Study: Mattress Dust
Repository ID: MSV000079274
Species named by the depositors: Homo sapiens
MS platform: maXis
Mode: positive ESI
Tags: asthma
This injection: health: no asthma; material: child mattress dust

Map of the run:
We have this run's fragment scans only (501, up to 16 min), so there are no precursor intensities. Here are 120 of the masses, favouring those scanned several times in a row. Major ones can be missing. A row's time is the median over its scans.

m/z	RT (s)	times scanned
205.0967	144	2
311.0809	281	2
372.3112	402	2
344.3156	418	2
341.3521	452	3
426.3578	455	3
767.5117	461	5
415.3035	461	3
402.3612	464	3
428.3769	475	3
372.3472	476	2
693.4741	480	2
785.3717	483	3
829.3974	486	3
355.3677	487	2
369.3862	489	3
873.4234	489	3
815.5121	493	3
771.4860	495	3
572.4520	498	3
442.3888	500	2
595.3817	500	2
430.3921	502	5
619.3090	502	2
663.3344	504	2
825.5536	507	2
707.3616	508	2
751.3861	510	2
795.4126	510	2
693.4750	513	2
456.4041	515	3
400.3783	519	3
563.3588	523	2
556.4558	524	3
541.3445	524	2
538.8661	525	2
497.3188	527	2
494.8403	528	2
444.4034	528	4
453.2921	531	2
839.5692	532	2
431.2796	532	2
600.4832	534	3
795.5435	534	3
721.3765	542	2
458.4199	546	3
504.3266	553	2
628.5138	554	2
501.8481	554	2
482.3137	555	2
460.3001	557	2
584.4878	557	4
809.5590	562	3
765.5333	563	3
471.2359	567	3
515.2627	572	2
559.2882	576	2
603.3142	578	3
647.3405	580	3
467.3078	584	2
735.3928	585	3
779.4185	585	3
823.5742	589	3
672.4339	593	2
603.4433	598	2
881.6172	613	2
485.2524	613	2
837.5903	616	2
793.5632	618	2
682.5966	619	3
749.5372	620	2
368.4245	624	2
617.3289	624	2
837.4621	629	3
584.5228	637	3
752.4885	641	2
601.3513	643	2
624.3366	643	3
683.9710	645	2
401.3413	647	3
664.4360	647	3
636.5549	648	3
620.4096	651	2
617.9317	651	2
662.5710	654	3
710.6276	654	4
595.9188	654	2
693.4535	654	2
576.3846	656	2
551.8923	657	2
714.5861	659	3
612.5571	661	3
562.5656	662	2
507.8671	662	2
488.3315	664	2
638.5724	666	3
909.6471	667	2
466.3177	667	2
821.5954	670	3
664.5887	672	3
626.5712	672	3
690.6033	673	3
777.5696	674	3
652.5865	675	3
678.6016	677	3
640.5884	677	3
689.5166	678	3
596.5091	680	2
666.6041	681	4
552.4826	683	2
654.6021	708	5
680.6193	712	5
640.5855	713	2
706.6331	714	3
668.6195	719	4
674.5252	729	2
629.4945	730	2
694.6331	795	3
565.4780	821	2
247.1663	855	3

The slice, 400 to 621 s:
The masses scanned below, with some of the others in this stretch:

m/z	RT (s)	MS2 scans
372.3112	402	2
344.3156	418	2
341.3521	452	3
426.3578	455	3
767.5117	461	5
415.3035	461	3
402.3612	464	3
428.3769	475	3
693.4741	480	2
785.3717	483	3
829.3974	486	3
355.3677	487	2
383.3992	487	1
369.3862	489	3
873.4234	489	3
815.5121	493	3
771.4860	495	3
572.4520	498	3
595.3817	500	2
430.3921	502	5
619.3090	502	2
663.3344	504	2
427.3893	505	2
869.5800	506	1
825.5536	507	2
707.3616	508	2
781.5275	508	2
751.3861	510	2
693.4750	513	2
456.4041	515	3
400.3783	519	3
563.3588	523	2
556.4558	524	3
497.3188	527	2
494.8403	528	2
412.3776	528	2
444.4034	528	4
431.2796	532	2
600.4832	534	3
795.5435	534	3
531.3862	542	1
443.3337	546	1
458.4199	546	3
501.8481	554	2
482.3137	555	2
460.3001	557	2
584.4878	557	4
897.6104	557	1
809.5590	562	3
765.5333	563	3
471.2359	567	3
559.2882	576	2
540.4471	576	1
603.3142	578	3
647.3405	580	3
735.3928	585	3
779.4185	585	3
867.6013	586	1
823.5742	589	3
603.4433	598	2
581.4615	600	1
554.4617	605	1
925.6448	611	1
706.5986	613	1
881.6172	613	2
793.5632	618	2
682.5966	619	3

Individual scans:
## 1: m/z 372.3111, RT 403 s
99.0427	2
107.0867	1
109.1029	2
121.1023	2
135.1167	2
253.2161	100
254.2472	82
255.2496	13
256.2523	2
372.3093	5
Best ion formula, uncertain: C21H42NO4+.
Peak assignments:
  253.2161: C16H29O2+
  254.2472: C16H32NO+
  372.3093: precursor
Possible structures for C21H42NO4 [M]+ (probability):
  CCCCCCCCCCCC(CC(=O)OCC[N+](C)(C)C)OC(C)=O (in silico) (0.11)
  other (0.89)

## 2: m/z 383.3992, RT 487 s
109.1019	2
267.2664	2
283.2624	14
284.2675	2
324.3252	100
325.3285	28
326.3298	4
[M]+ of C24H51N2O; a weak lead is trimethyl-[3-(octadecanoylamino)propyl]azanium, CCCCCCCCCCCCCCCCCC(=O)NCCC[N+](C)(C)C or something close to it.
Peak assignments:
  324.3252: C21H42NO+
Possible structures for C24H51N2O [M]+ (probability):
  trimethyl-[3-(octadecanoylamino)propyl]azanium, CCCCCCCCCCCCCCCCCC(=O)NCCC[N+](C)(C)C (0.42)
  trimethyl-[2-[methyl(octadecanoyl)amino]ethyl]azanium, CCCCCCCCCCCCCCCCCC(=O)N(C)CC[N+](C)(C)C (0.04)
  other (0.54)

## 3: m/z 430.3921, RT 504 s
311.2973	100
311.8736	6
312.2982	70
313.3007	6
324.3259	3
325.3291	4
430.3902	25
[M]+ of C25H52NO4; a weak lead is bis(2-hydroxyethyl)-methyl-(2-octadecanoyloxyethyl)azanium, CCCCCCCCCCCCCCCCCC(=O)OCC[N+](C)(CCO)CCO or something close to it.
Peak assignments:
  311.2973: C20H39O2+
  430.3902: precursor

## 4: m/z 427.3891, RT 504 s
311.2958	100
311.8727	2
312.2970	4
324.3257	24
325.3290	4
[M+H]+ of C25H50N2O3; a weak lead is carboxymethyl-dimethyl-[3-(octadecanoylamino)propyl]azanium, CCCCCCCCCCCCCCCCCC(=O)NCCC[N+](C)(C)CC(=O)[O-] or something close to it.
Peak assignments:
  311.2958: C20H39O2+
  324.3257: C21H42NO+

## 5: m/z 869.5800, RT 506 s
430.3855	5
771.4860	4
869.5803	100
Best ion formula, uncertain: C42H86NaO16+. Another ion of the same compound would help confirm this.

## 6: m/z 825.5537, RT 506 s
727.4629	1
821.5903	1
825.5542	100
Best ion formula, uncertain: C40H82NaO15+. Another ion of the same compound would help confirm this.

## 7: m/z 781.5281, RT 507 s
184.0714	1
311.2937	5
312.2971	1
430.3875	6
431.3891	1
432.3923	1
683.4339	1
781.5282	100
Best ion formula, uncertain: C38H78NaO14+. Another ion of the same compound would help confirm this.

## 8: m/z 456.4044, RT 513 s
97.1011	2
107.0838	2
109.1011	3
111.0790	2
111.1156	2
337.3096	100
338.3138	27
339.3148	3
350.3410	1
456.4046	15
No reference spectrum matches. Candidate ion formulas, none certain: C27H54NO4+, score 0.80.

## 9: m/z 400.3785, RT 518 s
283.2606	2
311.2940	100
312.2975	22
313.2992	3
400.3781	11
[M]+ of C24H50NO3; a weak lead is 2-hydroxyethyl-dimethyl-(2-octadecanoyloxyethyl)azanium, CCCCCCCCCCCCCCCCCC(=O)OCC[N+](C)(C)CCO or something close to it.
Peak assignments:
  311.2940: C20H39O2+
  400.3781: precursor

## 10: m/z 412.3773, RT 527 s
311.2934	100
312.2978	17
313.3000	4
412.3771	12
Best ion formula, uncertain: C25H50NO3+.
Peak assignments:
  311.2934: C20H39O2+
  412.3771: precursor
Possible structures for C25H50NO3 [M]+ (probability):
  2-(4-methylmorpholin-4-ium-4-yl)ethyl octadecanoate, CCCCCCCCCCCCCCCCCC(=O)OCC[N+]1(C)CCOCC1 (0.24)
  other (0.76)

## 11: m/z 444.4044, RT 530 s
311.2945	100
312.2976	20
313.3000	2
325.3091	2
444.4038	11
Best ion formula, uncertain: C26H54NO4+.
Peak assignments:
  311.2945: C20H39O2+
  444.4038: precursor
Possible structures for C26H54NO4 [M]+ (probability):
  CCCCCCCCCCCCCCCCCC(=O)OCC[N+](C)(C)CCOCCO (in silico) (0.11)
  other (0.89)

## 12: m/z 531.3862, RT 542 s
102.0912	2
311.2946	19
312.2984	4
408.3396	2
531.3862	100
C27H56NaO8+; most likely C27H56O8 as [M+Na]+. No structure assigned. Likely class: Organooxygen compounds. Another ion of the same compound would help confirm this.
Peak assignments:
  311.2946: C20H39O2+
  531.3862: precursor

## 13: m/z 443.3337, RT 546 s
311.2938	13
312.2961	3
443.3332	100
C23H48NaO6+; most likely C23H48O6 as [M+Na]+. No structure assigned. Another ion of the same compound would help confirm this.
Peak assignments:
  311.2938: C20H39O2+
  443.3332: precursor

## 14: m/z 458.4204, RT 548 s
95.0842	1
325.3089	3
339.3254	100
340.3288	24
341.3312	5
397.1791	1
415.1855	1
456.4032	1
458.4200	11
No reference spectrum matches. Candidate ion formulas, none certain: C27H56NO4+, score 0.63.

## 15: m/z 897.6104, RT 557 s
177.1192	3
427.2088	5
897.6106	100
C44H90NaO16+; most likely C44H90O16 as [M+Na]+. No structure assigned. Another ion of the same compound would help confirm this.

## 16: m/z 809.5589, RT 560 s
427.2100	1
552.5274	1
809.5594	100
C40H82NaO14+; most likely C40H82O14 as [M+Na]+. No structure assigned. Another ion of the same compound would help confirm this.

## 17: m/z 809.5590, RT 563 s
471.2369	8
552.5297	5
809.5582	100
Best ion formula, uncertain: C40H82NaO14+. Another ion of the same compound would help confirm this.

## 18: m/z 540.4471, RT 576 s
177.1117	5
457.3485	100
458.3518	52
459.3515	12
Ion formula C28H62NO8+; adduct and structure open. A better scan would help confirm this. Some main peaks are unassigned, so the spectrum may be mixed.

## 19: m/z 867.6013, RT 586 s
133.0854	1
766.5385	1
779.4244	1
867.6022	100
[M+Na]+ of C43H88O15; a weak lead is CCCCCCCCCCCCCCCOCCOCCOCCOCCOCCOCCOCCOCCOCCOCCOCCOCCOCCOCCO or something close to it. A better scan would help confirm this.
Peak assignments:
  133.0854: C6H13O3+
  867.6022: precursor

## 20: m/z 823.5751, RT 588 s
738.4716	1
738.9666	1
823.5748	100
Best ion formula, uncertain: C41H84NaO14+. Another ion of the same compound would help confirm this.

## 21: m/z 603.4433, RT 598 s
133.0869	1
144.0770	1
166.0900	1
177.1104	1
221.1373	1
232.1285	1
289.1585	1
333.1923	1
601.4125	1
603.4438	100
C31H64NaO9+; most likely C31H64O9 as [M+Na]+. No structure assigned. A better scan would help confirm this.
Possible structures for C31H64O9 [M+Na]+ (probability):
  CCCCCCCCCCCCCCCOCCOCCOCCOCCOCCOCCOCCOCCO (0.20)
  CCCCCCCCCCCCCOCCOCCOCCOCCOCCOCCOCCOCCOCC (0.12)
  CCCCCCCCCCCCOCC(C)OCC(C)OCC(C)OCCOCCOCCOCCOCCO (0.03)
  other (0.65)

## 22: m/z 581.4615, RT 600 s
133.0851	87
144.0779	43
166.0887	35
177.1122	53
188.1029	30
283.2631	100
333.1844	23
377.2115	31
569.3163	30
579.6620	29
Elutes with scan 21, and the two masses fit one molecule, C31H64O9, as [M+Na]+ there and [M+H]+ here. That would make the ion C31H65O9+.
Peak assignments:
  283.2631: C18H35O2+
Possible structures for C31H64O9 [M+H]+ (probability):
  CCCCCCCCCCCCCCCOCCOCCOCCOCCOCCOCCOCCOCCO (0.49)
  other (0.51)

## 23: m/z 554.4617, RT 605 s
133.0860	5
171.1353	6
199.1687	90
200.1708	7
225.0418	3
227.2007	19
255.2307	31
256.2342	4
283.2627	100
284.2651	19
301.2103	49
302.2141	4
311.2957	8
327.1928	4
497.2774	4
C29H64NO8+; most likely C29H60O8 as [M+NH4]+. No structure assigned. A better scan would help confirm this.
Peak assignments:
  199.1687: C12H23O2+
  227.2007: C14H27O2+
  255.2307: C16H31O2+
  283.2627: C18H35O2+
Possible structures for C29H60O8 [M+NH4]+ (probability):
  CCCCCCCCCCCCCCCOCCOCCOCCOCCOCCOCCOCCO (0.49)
  other (0.51)

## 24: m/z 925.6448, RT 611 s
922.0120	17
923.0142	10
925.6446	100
Ion formula C46H94NaO16+; adduct and structure open. Another ion of the same compound would help confirm this.

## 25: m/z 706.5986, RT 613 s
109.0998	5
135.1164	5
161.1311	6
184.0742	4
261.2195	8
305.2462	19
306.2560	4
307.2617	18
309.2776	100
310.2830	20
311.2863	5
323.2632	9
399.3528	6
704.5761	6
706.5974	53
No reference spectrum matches. Candidate ion formulas, none certain: C43H80NO6+, score 0.50. If C43H80NO6+: fragment formulas: 309.2776 C20H37O2+, 307.2617 C20H35O2+, 305.2462 C20H33O2+, 261.2195 C18H29O+, 161.1311 C12H17+, 135.1164 C10H15+, 109.0998 C8H13+.

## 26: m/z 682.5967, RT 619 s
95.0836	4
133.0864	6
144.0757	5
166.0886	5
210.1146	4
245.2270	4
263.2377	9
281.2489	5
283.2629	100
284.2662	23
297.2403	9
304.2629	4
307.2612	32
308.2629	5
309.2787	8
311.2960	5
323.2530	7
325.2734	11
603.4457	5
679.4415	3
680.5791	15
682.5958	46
Best ion formula, uncertain: C41H80NO6+.
Peak assignments:
  210.1146: C11H16NO3+
  245.2270: C18H29+
  263.2377: C18H31O+
  281.2489: C18H33O2+
  283.2629: C18H35O2+
  297.2403: C18H33O3+
  307.2612: C20H35O2+
  309.2787: C20H37O2+
  311.2960: C20H39O2+
  325.2734: C20H37O3+
  682.5958: precursor

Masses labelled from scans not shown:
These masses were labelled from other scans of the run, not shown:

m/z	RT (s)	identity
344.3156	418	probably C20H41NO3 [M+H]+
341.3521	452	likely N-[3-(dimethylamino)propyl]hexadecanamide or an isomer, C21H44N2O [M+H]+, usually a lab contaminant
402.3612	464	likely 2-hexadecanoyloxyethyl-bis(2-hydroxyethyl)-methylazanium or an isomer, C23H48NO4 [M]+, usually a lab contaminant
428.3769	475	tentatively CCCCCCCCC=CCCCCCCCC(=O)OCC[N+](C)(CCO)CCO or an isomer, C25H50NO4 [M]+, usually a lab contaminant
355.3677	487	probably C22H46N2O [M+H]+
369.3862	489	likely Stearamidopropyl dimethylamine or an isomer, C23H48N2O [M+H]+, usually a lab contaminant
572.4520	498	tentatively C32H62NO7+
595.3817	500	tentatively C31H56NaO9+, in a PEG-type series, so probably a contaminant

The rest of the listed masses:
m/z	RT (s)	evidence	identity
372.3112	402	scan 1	tentatively C21H42NO4+
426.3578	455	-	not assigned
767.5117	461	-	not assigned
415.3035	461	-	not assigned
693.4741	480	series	likely a PEG-type polymer or detergent, one of a series with steps of C2H4O
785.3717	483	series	likely a PEG-type polymer or detergent, one of a series with steps of C2H4O
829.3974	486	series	likely a PEG-type polymer or detergent, one of a series with steps of C2H4O
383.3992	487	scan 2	tentatively trimethyl-[3-(octadecanoylamino)propyl]azanium or an isomer, C24H51N2O [M]+
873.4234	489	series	likely a PEG-type polymer or detergent, one of a series with steps of C2H4O
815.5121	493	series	likely a PEG-type polymer or detergent, one of a series with steps of C2H4O
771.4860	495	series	likely a PEG-type polymer or detergent, one of a series with steps of C2H4O
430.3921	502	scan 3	tentatively bis(2-hydroxyethyl)-methyl-(2-octadecanoyloxyethyl)azanium or an isomer, C25H52NO4 [M]+, usually a lab contaminant
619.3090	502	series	likely a PEG-type polymer or detergent, one of a series with steps of C2H4O
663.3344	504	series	likely a PEG-type polymer or detergent, one of a series with steps of C2H4O
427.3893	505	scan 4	tentatively carboxymethyl-dimethyl-[3-(octadecanoylamino)propyl]azanium or an isomer, C25H50N2O3 [M+H]+, usually a lab contaminant
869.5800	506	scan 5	tentatively C42H86NaO16+, in a PEG-type series, so probably a contaminant
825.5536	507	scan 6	tentatively C40H82NaO15+, in a PEG-type series, so probably a contaminant
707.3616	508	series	likely a PEG-type polymer or detergent, one of a series with steps of C2H4O
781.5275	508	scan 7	tentatively C38H78NaO14+, in a PEG-type series, so probably a contaminant
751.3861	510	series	likely a PEG-type polymer or detergent, one of a series with steps of C2H4O
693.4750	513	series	likely a PEG-type polymer or detergent, one of a series with steps of C2H4O
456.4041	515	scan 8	not assigned
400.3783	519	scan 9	tentatively 2-hydroxyethyl-dimethyl-(2-octadecanoyloxyethyl)azanium or an isomer, C24H50NO3 [M]+, usually a lab contaminant
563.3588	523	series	likely a PEG-type polymer or detergent, one of a series with steps of C2H4O
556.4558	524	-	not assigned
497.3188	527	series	likely a PEG-type polymer or detergent, one of a series with steps of C2H4O
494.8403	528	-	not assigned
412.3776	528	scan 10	tentatively C25H50NO3+
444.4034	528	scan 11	tentatively C26H54NO4+
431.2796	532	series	likely a PEG-type polymer or detergent, one of a series with steps of C2H4O
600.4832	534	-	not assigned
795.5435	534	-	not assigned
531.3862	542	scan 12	probably C27H56O8 [M+Na]+
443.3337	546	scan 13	probably C23H48O6 [M+Na]+
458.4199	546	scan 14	not assigned
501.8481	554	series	likely a PEG-type polymer or detergent, one of a series with steps of C2H4O
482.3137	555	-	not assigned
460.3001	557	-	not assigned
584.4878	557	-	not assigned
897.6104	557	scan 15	probably C44H90O16 [M+Na]+
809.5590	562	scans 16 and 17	probably C40H82O14 [M+Na]+
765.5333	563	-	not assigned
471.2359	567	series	likely a PEG-type polymer or detergent, one of a series with steps of C2H4O
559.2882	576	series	likely a PEG-type polymer or detergent, one of a series with steps of C2H4O
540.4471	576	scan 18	probably C28H62NO8+ (the spectrum may be mixed)
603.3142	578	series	likely a PEG-type polymer or detergent, one of a series with steps of C2H4O
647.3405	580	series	likely a PEG-type polymer or detergent, one of a series with steps of C2H4O
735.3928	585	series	likely a PEG-type polymer or detergent, one of a series with steps of C2H4O
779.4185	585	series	likely a PEG-type polymer or detergent, one of a series with steps of C2H4O
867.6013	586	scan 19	tentatively CCCCCCCCCCCCCCCOCCOCCOCCOCCOCCOCCOCCOCCOCCOCCOCCOCCOCCOCCO or an isomer, C43H88O15 [M+Na]+, usually a lab contaminant
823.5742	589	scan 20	tentatively C41H84NaO14+
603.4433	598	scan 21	probably C31H64O9 [M+Na]+
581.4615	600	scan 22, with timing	probably [M+H]+ of the molecule that gives 603.4433 (C31H64O9)
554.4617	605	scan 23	probably C29H60O8 [M+NH4]+
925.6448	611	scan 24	probably C46H94NaO16+
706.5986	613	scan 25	not assigned
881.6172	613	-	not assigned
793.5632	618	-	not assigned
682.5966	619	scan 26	tentatively C41H80NO6+

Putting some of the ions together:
- At 598 s, 2 masses probably come from one molecule, C31H64O9: 603.4433 [M+Na]+ and 581.4615 [M+H]+.